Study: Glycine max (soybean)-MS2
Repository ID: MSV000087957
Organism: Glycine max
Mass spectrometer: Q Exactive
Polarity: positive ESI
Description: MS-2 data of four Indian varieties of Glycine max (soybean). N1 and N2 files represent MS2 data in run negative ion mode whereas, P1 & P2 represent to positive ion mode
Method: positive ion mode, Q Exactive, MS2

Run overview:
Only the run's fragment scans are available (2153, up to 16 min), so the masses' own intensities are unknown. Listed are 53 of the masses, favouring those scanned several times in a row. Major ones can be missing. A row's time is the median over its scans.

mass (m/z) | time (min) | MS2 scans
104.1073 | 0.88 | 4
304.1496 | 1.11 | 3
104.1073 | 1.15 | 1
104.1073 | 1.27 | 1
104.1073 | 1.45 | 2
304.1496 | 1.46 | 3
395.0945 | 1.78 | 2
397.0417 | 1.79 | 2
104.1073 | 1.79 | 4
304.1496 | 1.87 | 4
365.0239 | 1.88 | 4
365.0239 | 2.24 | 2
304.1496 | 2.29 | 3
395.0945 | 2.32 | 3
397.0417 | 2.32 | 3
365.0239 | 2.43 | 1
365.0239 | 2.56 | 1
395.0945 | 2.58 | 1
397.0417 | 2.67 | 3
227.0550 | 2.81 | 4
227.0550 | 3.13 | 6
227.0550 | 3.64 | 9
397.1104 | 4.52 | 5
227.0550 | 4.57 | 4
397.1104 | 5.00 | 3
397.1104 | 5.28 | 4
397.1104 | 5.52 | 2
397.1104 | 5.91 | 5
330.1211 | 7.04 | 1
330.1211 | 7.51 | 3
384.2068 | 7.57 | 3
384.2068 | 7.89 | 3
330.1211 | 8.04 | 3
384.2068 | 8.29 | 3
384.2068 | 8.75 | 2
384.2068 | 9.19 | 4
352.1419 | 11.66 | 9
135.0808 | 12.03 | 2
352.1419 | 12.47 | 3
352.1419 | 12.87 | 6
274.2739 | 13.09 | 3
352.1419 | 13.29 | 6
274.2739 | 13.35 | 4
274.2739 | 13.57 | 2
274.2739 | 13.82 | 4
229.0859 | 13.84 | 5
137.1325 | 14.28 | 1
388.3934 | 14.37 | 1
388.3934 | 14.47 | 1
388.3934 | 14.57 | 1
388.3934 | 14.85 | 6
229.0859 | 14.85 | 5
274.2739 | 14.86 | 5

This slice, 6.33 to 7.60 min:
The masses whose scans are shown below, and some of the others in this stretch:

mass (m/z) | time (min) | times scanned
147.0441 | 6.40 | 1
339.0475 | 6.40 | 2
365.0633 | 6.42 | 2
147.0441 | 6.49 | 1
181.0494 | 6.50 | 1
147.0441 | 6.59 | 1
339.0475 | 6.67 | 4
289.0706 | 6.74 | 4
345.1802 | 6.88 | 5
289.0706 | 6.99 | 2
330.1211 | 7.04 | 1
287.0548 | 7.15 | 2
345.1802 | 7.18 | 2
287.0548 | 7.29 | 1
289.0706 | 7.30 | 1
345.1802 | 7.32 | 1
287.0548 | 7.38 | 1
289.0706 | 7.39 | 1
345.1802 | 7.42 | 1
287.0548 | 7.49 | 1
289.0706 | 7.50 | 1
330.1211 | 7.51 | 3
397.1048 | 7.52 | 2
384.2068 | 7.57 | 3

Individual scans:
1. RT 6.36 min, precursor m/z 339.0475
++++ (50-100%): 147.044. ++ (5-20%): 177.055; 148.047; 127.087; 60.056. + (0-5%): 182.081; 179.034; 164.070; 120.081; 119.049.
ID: C13H16KO8+; most likely C13H16O8 as [M+K]+. No structure assigned. Confidence 0.86.
Peak assignments: 119.049 C8H7O+; 147.044 C9H7O2+ (C4H9KO6 lost); 177.055 C10H9O3+ (C3H7KO5 lost)

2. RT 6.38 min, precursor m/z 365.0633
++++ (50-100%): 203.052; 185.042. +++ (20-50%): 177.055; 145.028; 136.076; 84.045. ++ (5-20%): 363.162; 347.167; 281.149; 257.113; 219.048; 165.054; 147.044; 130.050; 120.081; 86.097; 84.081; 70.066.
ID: Reads as calcium adduct ion (CaC15H19NO5S+). Confidence 0.53.

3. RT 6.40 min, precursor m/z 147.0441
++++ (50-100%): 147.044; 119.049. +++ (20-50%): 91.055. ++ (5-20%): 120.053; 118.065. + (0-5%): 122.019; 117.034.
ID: Composition C9H7O2+; not identified further. Confidence 1.00.
Peak assignments: 91.055 C7H7+ (C2O2 lost); 119.049 C8H7O+ (CO lost); 147.044 precursor

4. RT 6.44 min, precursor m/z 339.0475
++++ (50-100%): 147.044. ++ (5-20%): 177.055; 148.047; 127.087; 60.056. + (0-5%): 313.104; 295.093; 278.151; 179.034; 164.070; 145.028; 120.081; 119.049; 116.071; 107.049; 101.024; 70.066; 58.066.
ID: C13H16KO8+; most likely C13H16O8 as [M+K]+. No structure assigned. Confidence 0.86.
Peak assignments: 119.049 C8H7O+; 147.044 C9H7O2+ (C4H9KO6 lost); 177.055 C10H9O3+ (C3H7KO5 lost)

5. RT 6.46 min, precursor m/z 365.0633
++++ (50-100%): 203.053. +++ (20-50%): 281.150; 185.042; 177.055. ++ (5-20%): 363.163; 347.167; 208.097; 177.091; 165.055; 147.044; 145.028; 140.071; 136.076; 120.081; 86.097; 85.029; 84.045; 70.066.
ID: Reads as calcium adduct ion (CaC15H19NO5S+). Confidence 0.51.

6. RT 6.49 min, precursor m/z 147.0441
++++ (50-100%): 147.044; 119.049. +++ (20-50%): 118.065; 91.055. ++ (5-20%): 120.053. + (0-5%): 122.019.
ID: Composition C9H7O2+; not identified further. Confidence 1.00.
Peak assignments: 91.055 C7H7+ (C2O2 lost); 119.049 C8H7O+ (CO lost); 147.044 precursor

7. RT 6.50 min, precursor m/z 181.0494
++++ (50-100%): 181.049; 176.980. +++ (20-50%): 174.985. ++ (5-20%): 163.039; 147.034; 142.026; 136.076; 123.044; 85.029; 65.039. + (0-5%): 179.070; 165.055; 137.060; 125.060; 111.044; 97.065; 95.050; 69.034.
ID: Composition C9H9O4+; not identified further. Much of the strong signal is not assigned to this ion.

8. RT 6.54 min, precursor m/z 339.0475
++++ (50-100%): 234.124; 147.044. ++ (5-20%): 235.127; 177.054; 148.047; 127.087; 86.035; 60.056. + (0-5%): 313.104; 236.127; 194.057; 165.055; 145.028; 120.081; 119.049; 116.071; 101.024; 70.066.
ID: C13H16KO8+; most likely C13H16O8 as [M+K]+. No structure assigned. Confidence 0.88.
Peak assignments: 147.044 C9H7O2+ (C4H9KO6 lost); 177.054 C10H9O3+ (C3H7KO5 lost)

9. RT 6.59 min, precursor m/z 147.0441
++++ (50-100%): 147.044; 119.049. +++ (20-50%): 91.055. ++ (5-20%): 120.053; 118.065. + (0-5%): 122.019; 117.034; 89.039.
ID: Composition C9H7O2+; not identified further. Confidence 1.00.
Peak assignments: 91.055 C7H7+ (C2O2 lost); 119.049 C8H7O+ (CO lost); 147.044 precursor

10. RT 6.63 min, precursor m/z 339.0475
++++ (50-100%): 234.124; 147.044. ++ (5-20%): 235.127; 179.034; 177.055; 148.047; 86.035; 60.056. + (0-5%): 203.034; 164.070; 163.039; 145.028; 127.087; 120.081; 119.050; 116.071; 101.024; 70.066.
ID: C13H16KO8+; most likely C13H16O8 as [M+K]+. No structure assigned. Confidence 0.88.
Peak assignments: 147.044 C9H7O2+ (C4H9KO6 lost); 163.039 C9H7O3+ (C4H9KO5 lost); 177.055 C10H9O3+ (C3H7KO5 lost); 179.034 C9H7O4+ (C4H9KO4 lost)

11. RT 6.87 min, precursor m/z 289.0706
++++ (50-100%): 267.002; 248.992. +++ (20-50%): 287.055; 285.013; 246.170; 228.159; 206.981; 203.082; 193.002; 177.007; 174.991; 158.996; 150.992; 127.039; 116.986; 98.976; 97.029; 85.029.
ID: Composition C15H13O6+; not identified further. This scan alone may not settle the call. Much of the strong signal is not assigned to this ion.

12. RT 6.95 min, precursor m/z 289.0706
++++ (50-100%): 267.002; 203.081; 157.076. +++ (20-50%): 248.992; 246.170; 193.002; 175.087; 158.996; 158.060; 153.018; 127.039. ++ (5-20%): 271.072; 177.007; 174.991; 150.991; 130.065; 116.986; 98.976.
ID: Composition C15H13O6+; not identified further. Much of the strong signal is not assigned to this ion.

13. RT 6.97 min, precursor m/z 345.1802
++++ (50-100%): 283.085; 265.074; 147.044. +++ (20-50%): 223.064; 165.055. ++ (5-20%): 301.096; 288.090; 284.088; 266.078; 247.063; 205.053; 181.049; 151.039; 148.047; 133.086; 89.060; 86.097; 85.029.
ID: Ion formula probably C19H25N2O4+. Much of the strong signal is not assigned to this ion.

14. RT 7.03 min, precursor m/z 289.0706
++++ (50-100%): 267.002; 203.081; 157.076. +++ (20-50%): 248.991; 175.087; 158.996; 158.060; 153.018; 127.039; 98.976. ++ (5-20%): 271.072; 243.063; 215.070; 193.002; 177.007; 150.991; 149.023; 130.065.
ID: Composition C15H13O6+; not identified further. Much of the strong signal is not assigned to this ion.

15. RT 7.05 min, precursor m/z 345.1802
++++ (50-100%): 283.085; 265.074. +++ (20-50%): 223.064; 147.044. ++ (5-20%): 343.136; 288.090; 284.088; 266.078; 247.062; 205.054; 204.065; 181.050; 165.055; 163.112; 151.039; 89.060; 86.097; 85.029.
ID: Ion formula probably C19H25N2O4+. Much of the strong signal is not assigned to this ion.

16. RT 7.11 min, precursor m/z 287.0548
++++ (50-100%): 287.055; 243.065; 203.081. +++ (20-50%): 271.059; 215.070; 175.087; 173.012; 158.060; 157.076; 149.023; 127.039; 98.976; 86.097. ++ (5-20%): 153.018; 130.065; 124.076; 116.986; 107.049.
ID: Reads as calcium adduct ion (CaC9H15N2O6+). Confidence 0.50.

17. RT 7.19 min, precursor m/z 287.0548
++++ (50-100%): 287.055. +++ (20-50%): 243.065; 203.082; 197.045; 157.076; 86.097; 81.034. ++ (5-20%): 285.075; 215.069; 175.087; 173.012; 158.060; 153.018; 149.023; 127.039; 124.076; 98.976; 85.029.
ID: Reads as calcium adduct ion (CaC9H15N2O6+). Confidence 0.50.

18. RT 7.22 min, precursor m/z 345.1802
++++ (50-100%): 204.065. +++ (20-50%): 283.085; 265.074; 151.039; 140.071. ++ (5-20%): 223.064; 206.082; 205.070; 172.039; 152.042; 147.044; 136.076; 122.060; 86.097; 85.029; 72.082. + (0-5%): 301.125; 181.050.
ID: Ion formula probably C19H25N2O4+. This spectrum alone may not be enough to confirm it. Confidence 0.70.
Peak assignments: 72.082 C4H10N+; 85.029 C4H5O2+; 86.097 C5H12N+; 122.060 C7H8NO+; 136.076 C8H10NO+; 140.071 C7H10NO2+; 147.044 C9H7O2+ (C10H18N2O2 lost); 151.039 C8H7O3+ (C11H18N2O lost); 172.039 C10H6NO2+ (C9H19NO2 lost); 181.050 C9H9O4+ (C10H16N2 lost); 204.065 C11H10NO3+ (C8H15NO lost); 206.082 C11H12NO3+ (C8H13NO lost)

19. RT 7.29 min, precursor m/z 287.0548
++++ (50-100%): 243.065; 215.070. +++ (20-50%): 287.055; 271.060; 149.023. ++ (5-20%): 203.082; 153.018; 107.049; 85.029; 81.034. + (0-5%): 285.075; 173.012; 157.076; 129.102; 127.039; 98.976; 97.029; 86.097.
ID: Composition C15H11O6+; not identified further. Confidence 0.92.
Peak assignments: 81.034 C5H5O+; 85.029 C4H5O2+; 107.049 C7H7O+ (C8H4O5 lost); 149.023 C8H5O3+ (C7H6O3 lost); 153.018 C7H5O4+ (C8H6O2 lost); 215.070 C13H11O3+ (C2O3 lost); 243.065 C14H11O4+ (CO2 lost); 287.055 precursor

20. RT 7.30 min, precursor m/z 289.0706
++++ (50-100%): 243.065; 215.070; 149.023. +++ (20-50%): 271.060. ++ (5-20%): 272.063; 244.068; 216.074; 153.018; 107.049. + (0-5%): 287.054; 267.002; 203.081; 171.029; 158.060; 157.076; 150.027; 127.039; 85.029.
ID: Likely Dihydrokaempferol, O=C1c2c(O)cc(O)cc2OC(c2ccc(O)cc2)C1O (C15H12O6, [M+H]+). Confidence 0.72. Class: Flavonoids.
Peak assignments: 107.049 C7H7O+ (C8H6O5 lost); 127.039 C6H7O3+ (C9H6O3 lost); 149.023 C8H5O3+ (C7H8O3 lost); 153.018 C7H5O4+ (C8H8O2 lost); 215.070 C13H11O3+ (C2H2O3 lost); 243.065 C14H11O4+ (CH2O2 lost); 271.060 C15H11O5+ (H2O lost)
Structure candidates for C15H12O6 [M+H]+, most likely first: Dihydrokaempferol, O=C1c2c(O)cc(O)cc2OC(c2ccc(O)cc2)C1O (0.72); other (0.28)

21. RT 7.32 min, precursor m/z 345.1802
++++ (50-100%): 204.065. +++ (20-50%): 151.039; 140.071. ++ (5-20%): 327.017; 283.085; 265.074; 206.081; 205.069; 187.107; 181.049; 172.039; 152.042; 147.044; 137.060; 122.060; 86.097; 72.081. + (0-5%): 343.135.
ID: Ion formula probably C19H25N2O4+. This spectrum alone may not be enough to confirm it. Confidence 0.69.
Peak assignments: 72.081 C4H10N+; 86.097 C5H12N+; 122.060 C7H8NO+; 137.060 C8H9O2+; 140.071 C7H10NO2+; 147.044 C9H7O2+ (C10H18N2O2 lost); 151.039 C8H7O3+ (C11H18N2O lost); 172.039 C10H6NO2+ (C9H19NO2 lost); 181.049 C9H9O4+ (C10H16N2 lost); 187.107 C8H15N2O3+ (C11H10O lost); 204.065 C11H10NO3+ (C8H15NO lost); 206.081 C11H12NO3+ (C8H13NO lost)

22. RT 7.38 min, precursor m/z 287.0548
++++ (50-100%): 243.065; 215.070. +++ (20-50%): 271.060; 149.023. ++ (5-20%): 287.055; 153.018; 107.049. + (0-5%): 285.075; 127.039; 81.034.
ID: Composition C15H11O6+; not identified further. Confidence 0.92.
Peak assignments: 107.049 C7H7O+ (C8H4O5 lost); 149.023 C8H5O3+ (C7H6O3 lost); 153.018 C7H5O4+ (C8H6O2 lost); 215.070 C13H11O3+ (C2O3 lost); 243.065 C14H11O4+ (CO2 lost); 287.055 precursor

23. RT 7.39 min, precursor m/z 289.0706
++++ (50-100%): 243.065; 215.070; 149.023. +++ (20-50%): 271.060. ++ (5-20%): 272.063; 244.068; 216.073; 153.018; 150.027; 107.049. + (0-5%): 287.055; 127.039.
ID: Likely Dihydrokaempferol, O=C1c2c(O)cc(O)cc2OC(c2ccc(O)cc2)C1O (C15H12O6, [M+H]+). Confidence 0.73. Class: Flavonoids.
Peak assignments: 107.049 C7H7O+ (C8H6O5 lost); 149.023 C8H5O3+ (C7H8O3 lost); 153.018 C7H5O4+ (C8H8O2 lost); 215.070 C13H11O3+ (C2H2O3 lost); 243.065 C14H11O4+ (CH2O2 lost); 271.060 C15H11O5+ (H2O lost)
Structure candidates for C15H12O6 [M+H]+, most likely first: Dihydrokaempferol, O=C1c2c(O)cc(O)cc2OC(c2ccc(O)cc2)C1O (0.73); other (0.27)

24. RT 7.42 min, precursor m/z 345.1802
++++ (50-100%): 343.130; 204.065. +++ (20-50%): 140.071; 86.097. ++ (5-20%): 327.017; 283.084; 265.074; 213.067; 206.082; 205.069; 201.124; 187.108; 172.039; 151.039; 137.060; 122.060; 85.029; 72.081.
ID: Ion formula probably C19H25N2O4+. This spectrum alone may not be enough to confirm it. Confidence 0.68.
Peak assignments: 72.081 C4H10N+; 85.029 C4H5O2+; 86.097 C5H12N+; 122.060 C7H8NO+; 137.060 C8H9O2+; 140.071 C7H10NO2+; 151.039 C8H7O3+ (C11H18N2O lost); 172.039 C10H6NO2+ (C9H19NO2 lost); 187.108 C8H15N2O3+ (C11H10O lost); 201.124 C9H17N2O3+ (C10H8O lost); 204.065 C11H10NO3+ (C8H15NO lost)

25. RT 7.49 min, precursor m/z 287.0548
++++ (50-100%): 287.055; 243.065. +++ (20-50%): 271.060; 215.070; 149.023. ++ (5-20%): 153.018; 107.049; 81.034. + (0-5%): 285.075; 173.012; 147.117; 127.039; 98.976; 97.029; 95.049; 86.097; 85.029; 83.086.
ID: Composition C15H11O6+; not identified further. Confidence 0.92.
Peak assignments: 81.034 C5H5O+; 85.029 C4H5O2+; 107.049 C7H7O+ (C8H4O5 lost); 149.023 C8H5O3+ (C7H6O3 lost); 153.018 C7H5O4+ (C8H6O2 lost); 215.070 C13H11O3+ (C2O3 lost); 243.065 C14H11O4+ (CO2 lost); 287.055 precursor

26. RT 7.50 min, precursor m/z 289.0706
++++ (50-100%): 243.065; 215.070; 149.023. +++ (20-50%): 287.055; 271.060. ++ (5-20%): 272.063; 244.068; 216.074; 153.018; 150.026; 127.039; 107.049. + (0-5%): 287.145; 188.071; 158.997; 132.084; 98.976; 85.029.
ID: Likely Dihydrokaempferol, O=C1c2c(O)cc(O)cc2OC(c2ccc(O)cc2)C1O (C15H12O6, [M+H]+). Confidence 0.71. Class: Flavonoids.
Peak assignments: 107.049 C7H7O+ (C8H6O5 lost); 127.039 C6H7O3+ (C9H6O3 lost); 149.023 C8H5O3+ (C7H8O3 lost); 153.018 C7H5O4+ (C8H8O2 lost); 215.070 C13H11O3+ (C2H2O3 lost); 243.065 C14H11O4+ (CH2O2 lost); 271.060 C15H11O5+ (H2O lost)
Structure candidates for C15H12O6 [M+H]+, most likely first: Dihydrokaempferol, O=C1c2c(O)cc(O)cc2OC(c2ccc(O)cc2)C1O (0.71); other (0.29)

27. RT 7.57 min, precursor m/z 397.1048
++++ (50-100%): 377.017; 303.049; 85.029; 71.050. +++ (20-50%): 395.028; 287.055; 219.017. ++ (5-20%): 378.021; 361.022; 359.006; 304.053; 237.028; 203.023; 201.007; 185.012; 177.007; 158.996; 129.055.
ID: Likely metal adduct ion. Confidence 0.51.

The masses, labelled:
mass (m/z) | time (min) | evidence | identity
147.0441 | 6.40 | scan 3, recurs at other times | C9H7O2+ (perhaps background, or a peak's tail)
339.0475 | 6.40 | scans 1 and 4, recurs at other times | probably C13H16O8 [M+K]+ (perhaps background, or a peak's tail)
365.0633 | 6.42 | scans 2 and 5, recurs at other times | probably a calcium adduct ion (perhaps background, or a peak's tail)
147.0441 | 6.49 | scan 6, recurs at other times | C9H7O2+ (perhaps background, or a peak's tail)
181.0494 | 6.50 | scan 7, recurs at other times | probably C9H9O4+ (the spectrum may be mixed) (perhaps background, or a peak's tail)
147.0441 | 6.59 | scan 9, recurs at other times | C9H7O2+ (perhaps background, or a peak's tail)
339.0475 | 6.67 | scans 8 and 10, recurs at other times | probably C13H16O8 [M+K]+ (perhaps background, or a peak's tail)
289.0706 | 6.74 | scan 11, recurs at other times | probably C15H13O6+ (the spectrum may be mixed) (perhaps background, or a peak's tail)
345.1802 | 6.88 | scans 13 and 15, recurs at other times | tentatively C19H25N2O4+ (the spectrum may be mixed) (perhaps background, or a peak's tail)
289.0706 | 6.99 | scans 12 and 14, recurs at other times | probably C15H13O6+ (the spectrum may be mixed) (perhaps background, or a peak's tail)
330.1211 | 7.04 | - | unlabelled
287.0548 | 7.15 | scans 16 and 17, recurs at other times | probably a calcium adduct ion (perhaps background, or a peak's tail)
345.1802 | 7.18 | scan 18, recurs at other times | tentatively C19H25N2O4+ (perhaps background, or a peak's tail)
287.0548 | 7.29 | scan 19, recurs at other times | C15H11O6+ (perhaps background, or a peak's tail)
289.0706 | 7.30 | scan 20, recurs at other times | likely Dihydrokaempferol, C15H12O6 [M+H]+ (perhaps background, or a peak's tail)
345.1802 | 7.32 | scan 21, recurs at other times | tentatively C19H25N2O4+ (perhaps background, or a peak's tail)
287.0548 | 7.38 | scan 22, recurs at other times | C15H11O6+ (perhaps background, or a peak's tail)
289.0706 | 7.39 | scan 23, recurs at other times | likely Dihydrokaempferol, C15H12O6 [M+H]+ (perhaps background, or a peak's tail)
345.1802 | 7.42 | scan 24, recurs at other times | tentatively C19H25N2O4+ (perhaps background, or a peak's tail)
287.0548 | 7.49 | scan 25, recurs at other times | C15H11O6+ (perhaps background, or a peak's tail)
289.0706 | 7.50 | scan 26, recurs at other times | likely Dihydrokaempferol, C15H12O6 [M+H]+ (perhaps background, or a peak's tail)
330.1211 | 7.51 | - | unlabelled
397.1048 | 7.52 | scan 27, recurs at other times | probably a metal adduct ion (perhaps background, or a peak's tail)
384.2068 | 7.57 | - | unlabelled